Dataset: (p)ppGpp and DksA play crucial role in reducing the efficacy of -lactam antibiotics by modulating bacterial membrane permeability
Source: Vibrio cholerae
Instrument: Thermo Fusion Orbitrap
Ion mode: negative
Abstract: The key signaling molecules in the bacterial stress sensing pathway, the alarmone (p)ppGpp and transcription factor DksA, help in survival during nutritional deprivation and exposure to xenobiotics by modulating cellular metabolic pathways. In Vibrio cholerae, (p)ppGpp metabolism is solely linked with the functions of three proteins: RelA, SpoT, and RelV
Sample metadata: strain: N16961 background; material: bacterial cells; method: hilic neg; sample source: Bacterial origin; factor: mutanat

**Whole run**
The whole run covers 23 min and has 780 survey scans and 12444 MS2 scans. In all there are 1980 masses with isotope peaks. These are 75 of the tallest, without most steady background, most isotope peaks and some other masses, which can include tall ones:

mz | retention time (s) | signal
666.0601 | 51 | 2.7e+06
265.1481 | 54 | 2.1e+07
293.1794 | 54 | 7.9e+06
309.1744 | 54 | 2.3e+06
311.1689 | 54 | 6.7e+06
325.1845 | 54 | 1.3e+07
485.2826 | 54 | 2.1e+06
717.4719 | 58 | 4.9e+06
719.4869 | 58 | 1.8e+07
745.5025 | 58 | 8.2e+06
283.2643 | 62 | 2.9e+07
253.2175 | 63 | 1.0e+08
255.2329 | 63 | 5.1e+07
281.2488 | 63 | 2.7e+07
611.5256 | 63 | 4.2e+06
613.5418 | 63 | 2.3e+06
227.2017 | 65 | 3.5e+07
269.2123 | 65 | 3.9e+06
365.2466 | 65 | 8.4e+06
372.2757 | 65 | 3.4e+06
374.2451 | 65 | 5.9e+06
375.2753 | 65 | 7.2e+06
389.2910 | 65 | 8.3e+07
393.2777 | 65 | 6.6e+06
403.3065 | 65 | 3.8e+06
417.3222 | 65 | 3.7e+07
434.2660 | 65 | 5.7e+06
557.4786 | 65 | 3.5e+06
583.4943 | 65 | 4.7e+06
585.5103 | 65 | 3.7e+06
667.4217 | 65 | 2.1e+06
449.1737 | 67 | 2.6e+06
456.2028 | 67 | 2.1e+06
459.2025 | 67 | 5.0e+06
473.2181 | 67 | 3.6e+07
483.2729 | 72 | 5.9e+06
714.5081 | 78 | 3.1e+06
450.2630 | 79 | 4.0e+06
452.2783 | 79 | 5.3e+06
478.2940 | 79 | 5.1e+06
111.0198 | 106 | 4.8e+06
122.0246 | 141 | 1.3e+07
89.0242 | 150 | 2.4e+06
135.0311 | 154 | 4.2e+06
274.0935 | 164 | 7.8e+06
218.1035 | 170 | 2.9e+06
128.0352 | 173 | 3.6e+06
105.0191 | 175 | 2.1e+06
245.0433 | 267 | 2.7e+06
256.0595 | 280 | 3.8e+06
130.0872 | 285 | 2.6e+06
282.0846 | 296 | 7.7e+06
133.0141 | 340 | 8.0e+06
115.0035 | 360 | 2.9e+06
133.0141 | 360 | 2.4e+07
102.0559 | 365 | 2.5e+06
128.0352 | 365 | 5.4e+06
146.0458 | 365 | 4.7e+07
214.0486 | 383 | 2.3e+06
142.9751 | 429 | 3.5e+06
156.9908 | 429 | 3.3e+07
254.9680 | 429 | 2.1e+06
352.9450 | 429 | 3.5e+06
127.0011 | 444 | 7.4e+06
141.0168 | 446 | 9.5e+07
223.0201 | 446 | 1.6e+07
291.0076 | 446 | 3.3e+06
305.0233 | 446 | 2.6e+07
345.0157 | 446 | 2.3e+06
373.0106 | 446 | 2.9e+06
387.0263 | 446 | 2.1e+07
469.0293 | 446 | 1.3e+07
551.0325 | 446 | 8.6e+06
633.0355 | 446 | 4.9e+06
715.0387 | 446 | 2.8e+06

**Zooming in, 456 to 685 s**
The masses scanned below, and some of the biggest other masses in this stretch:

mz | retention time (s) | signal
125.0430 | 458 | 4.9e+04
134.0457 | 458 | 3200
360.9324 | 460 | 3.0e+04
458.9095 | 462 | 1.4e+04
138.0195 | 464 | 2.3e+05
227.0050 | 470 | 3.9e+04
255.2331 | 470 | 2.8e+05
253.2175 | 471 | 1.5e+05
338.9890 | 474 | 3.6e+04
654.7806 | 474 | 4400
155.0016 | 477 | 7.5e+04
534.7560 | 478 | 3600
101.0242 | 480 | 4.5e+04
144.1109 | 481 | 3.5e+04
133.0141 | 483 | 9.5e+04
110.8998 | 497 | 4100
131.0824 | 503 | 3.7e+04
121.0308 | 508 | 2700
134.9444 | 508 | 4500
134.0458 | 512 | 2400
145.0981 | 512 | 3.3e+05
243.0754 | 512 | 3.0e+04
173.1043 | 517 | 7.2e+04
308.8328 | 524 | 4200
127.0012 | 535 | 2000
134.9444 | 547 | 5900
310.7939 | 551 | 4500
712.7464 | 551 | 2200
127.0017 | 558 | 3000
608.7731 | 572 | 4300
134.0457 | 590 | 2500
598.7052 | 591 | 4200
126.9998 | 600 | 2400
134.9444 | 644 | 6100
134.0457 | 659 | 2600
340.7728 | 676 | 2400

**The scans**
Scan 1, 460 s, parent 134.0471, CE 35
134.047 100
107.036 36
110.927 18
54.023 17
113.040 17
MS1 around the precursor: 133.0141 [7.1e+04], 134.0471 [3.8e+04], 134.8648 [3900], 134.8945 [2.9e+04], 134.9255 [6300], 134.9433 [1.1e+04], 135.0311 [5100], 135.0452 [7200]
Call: The ion is C5H4N5-.
Peak formulas, by exact mass: 107.036 C4H3N4- (HCN lost); 134.047 C5H4N5- precursor

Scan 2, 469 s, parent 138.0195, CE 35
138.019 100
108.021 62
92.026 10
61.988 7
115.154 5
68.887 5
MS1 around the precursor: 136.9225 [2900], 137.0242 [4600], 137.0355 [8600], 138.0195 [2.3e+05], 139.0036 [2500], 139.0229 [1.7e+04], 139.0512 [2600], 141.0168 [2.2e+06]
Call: The ion is C6H4NO3-.

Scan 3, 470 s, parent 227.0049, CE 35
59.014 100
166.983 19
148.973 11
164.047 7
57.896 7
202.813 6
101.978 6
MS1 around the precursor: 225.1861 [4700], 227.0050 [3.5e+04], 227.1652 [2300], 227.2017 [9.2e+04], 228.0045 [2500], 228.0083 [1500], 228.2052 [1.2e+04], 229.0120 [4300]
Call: Candidate ion formulas, none certain: C6H11O5S2-, score 0.24. The spectrum may be mixed.

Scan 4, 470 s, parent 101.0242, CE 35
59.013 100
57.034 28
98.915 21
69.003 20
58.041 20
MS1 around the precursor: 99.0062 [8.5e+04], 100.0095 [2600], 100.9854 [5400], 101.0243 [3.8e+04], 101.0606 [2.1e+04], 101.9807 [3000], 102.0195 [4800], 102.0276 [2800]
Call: Best ion formula, uncertain: C4H5O3-.
Peak formulas, by exact mass: 57.034 C3H5O- (CO2 lost); 59.013 C2H3O2- (C2H2O lost)

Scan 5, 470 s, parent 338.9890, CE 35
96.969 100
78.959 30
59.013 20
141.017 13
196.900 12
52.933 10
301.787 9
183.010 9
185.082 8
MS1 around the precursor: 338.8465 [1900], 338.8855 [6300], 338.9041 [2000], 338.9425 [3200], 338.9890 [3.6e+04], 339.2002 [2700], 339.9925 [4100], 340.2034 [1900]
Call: C6H13O12P2-; most likely C6H14O12P2 as [M-H]-. No structure assigned. Likely class: Organooxygen compounds.
Possible structures for C6H14O12P2 [M-H]- (probability): 1,6-di-O-phosphono-fructose, O=C(COP(=O)(O)O)C(O)C(O)C(O)COP(=O)(O)O (0.23); Fosfructose, O=P(O)(O)OCC1OC(O)(COP(=O)(O)O)C(O)C1O (0.11); Glucose-1,6-diphosphate, O=P(O)(O)OCC1OC(OP(=O)(O)O)C(O)C(O)C1O (0.09); Fructose 2,6-bisphosphate, O=P(O)(O)OCC1OC(CO)(OP(=O)(O)O)C(O)C1O (0.05); not listed (0.52)
Peak formulas, by exact mass: 59.013 C2H3O2-; 78.959 O3P-; 96.969 H2O4P-

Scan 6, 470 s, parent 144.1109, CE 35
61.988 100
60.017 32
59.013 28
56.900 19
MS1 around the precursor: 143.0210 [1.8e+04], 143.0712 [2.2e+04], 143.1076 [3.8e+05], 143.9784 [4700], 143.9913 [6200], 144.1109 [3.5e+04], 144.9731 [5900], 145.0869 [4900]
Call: The ion is C8H15O2-. What was isolated is the M+1 isotope of that ion.

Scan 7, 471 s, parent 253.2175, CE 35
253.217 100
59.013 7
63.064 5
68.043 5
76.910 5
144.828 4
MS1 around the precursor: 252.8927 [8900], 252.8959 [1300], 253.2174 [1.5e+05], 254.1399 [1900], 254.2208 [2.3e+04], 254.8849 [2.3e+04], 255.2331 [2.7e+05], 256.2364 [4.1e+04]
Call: Best ion formula, uncertain: C16H29O2-.

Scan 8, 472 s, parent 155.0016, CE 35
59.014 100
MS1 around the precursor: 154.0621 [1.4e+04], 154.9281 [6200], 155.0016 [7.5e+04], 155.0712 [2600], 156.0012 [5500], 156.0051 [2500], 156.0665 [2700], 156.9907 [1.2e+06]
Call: Best ion formula, uncertain: C3H7O5S-. The call may need more than this one scan.
Possible structures for C3H8O5S [M-H]- (probability): LLQ, O=S(=O)(O)CC(O)CO (0.45); 2,2-dihydroxypropane-1-sulfonic acid, CC(O)(O)CS(=O)(=O)O (0.03); not listed (0.52)
Peak formulas, by exact mass: 59.014 C2H3O2- (CH4O3S lost)

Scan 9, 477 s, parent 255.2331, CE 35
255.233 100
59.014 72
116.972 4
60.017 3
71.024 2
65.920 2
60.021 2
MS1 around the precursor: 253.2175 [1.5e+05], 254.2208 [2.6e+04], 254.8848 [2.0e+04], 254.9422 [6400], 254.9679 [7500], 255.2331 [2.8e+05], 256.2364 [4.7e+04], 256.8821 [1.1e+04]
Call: The ion is C16H31O2-.
Possible structures for C16H32O2 [M-H]- (probability): Tetradecyl acetate, CCCCCCCCCCCCCCOC(C)=O (0.14); tetradecan-2-yl acetate, CCCCCCCCCCCCC(C)OC(C)=O (0.06); tetradecan-6-yl acetate, CCCCCCCCC(CCCCC)OC(C)=O (0.04); tetradecan-7-yl acetate, CCCCCCCC(CCCCCC)OC(C)=O (0.04); not listed (0.72)
Peak formulas, by exact mass: 59.014 C2H3O2-; 255.233 C16H31O2- precursor

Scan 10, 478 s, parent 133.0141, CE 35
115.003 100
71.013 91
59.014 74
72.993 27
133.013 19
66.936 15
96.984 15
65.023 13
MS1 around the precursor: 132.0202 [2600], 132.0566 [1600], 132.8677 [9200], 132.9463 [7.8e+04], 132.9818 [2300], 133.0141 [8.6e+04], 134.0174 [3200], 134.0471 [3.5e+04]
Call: The ion is C4H5O5-.
Peak formulas, by exact mass: 59.014 C2H3O2- (C2H2O3 lost); 71.013 C3H3O2- (CH2O3 lost); 72.993 C2HO3- (C2H4O2 lost); 115.003 C4H3O4- (H2O lost); 133.013 C4H5O5- precursor

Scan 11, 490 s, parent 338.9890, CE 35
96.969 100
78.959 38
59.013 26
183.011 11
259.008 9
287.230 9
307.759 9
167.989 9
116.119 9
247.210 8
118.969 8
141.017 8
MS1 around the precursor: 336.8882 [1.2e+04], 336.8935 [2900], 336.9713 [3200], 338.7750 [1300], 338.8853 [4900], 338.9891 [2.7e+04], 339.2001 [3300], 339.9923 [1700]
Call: C6H13O12P2-; most likely C6H14O12P2 as [M-H]-. No structure assigned. Likely class: Organooxygen compounds.
Possible structures for C6H14O12P2 [M-H]- (probability): 1,6-di-O-phosphono-fructose, O=C(COP(=O)(O)O)C(O)C(O)C(O)COP(=O)(O)O (0.18); Fructose 2,6-bisphosphate, O=P(O)(O)OCC1OC(CO)(OP(=O)(O)O)C(O)C1O (0.10); Fosfructose, O=P(O)(O)OCC1OC(O)(COP(=O)(O)O)C(O)C1O (0.09); Glucose-1,6-diphosphate, O=P(O)(O)OCC1OC(OP(=O)(O)O)C(O)C(O)C1O (0.09); O=C(C(CO)OP(=O)(O)O)C(O)C(O)COP(=O)(O)O (0.06); not listed (0.48)
Peak formulas, by exact mass: 59.013 C2H3O2-; 78.959 O3P-; 96.969 H2O4P-

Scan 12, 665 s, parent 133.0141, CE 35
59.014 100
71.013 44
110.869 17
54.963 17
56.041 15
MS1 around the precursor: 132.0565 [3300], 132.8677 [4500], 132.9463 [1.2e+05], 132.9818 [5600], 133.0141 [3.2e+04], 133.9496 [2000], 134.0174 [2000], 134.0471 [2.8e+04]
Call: The ion is C4H5O5-.
Peak formulas, by exact mass: 59.014 C2H3O2- (C2H2O3 lost); 71.013 C3H3O2- (CH2O3 lost)

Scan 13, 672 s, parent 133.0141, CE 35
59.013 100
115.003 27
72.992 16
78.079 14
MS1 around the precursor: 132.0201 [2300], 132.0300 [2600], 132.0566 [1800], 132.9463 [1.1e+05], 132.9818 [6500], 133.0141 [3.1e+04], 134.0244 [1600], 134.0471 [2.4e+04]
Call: The ion is C4H5O5-.
Peak formulas, by exact mass: 59.013 C2H3O2- (C2H2O3 lost); 72.992 C2HO3- (C2H4O2 lost); 115.003 C4H3O4- (H2O lost)

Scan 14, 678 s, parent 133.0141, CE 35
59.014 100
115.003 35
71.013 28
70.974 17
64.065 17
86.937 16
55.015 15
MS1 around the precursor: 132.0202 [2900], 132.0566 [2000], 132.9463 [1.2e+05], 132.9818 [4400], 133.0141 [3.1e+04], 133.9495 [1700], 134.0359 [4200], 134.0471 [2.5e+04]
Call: The ion is C4H5O5-.
Peak formulas, by exact mass: 59.014 C2H3O2- (C2H2O3 lost); 71.013 C3H3O2- (CH2O3 lost); 115.003 C4H3O4- (H2O lost)

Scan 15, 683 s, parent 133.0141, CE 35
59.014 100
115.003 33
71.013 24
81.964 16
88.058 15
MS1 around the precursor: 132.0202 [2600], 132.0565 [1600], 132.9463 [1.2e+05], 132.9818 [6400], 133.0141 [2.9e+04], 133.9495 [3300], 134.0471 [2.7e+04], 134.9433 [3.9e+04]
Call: The ion is C4H5O5-.
Peak formulas, by exact mass: 59.014 C2H3O2- (C2H2O3 lost); 71.013 C3H3O2- (CH2O3 lost); 115.003 C4H3O4- (H2O lost)

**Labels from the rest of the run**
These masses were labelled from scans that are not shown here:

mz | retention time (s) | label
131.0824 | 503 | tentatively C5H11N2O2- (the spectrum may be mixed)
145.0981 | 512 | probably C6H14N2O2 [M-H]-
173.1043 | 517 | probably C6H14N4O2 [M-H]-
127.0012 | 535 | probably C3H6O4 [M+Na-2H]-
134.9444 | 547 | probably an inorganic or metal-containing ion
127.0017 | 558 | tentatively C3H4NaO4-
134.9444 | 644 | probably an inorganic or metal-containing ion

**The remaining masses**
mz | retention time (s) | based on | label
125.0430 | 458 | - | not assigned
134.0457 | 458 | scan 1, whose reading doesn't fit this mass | not assigned
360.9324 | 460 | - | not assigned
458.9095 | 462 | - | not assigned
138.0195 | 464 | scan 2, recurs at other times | probably C6H4NO3- (perhaps background, or a peak's tail)
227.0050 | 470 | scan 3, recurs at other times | not assigned (perhaps background, or a peak's tail)
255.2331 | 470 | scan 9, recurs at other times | C16H31O2- (perhaps background, or a peak's tail)
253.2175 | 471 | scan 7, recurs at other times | tentatively C16H29O2- (perhaps background, or a peak's tail)
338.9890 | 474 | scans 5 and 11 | probably C6H14O12P2 [M-H]-
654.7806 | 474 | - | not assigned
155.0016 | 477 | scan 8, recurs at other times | tentatively C3H7O5S- (perhaps background, or a peak's tail)
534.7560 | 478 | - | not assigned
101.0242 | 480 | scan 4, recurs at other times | tentatively C4H5O3- (perhaps background, or a peak's tail)
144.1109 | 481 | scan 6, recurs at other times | perhaps an isotope peak of C8H15O2- (perhaps background, or a peak's tail)
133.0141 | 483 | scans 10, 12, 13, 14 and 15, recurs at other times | C4H5O5- (perhaps background, or a peak's tail)
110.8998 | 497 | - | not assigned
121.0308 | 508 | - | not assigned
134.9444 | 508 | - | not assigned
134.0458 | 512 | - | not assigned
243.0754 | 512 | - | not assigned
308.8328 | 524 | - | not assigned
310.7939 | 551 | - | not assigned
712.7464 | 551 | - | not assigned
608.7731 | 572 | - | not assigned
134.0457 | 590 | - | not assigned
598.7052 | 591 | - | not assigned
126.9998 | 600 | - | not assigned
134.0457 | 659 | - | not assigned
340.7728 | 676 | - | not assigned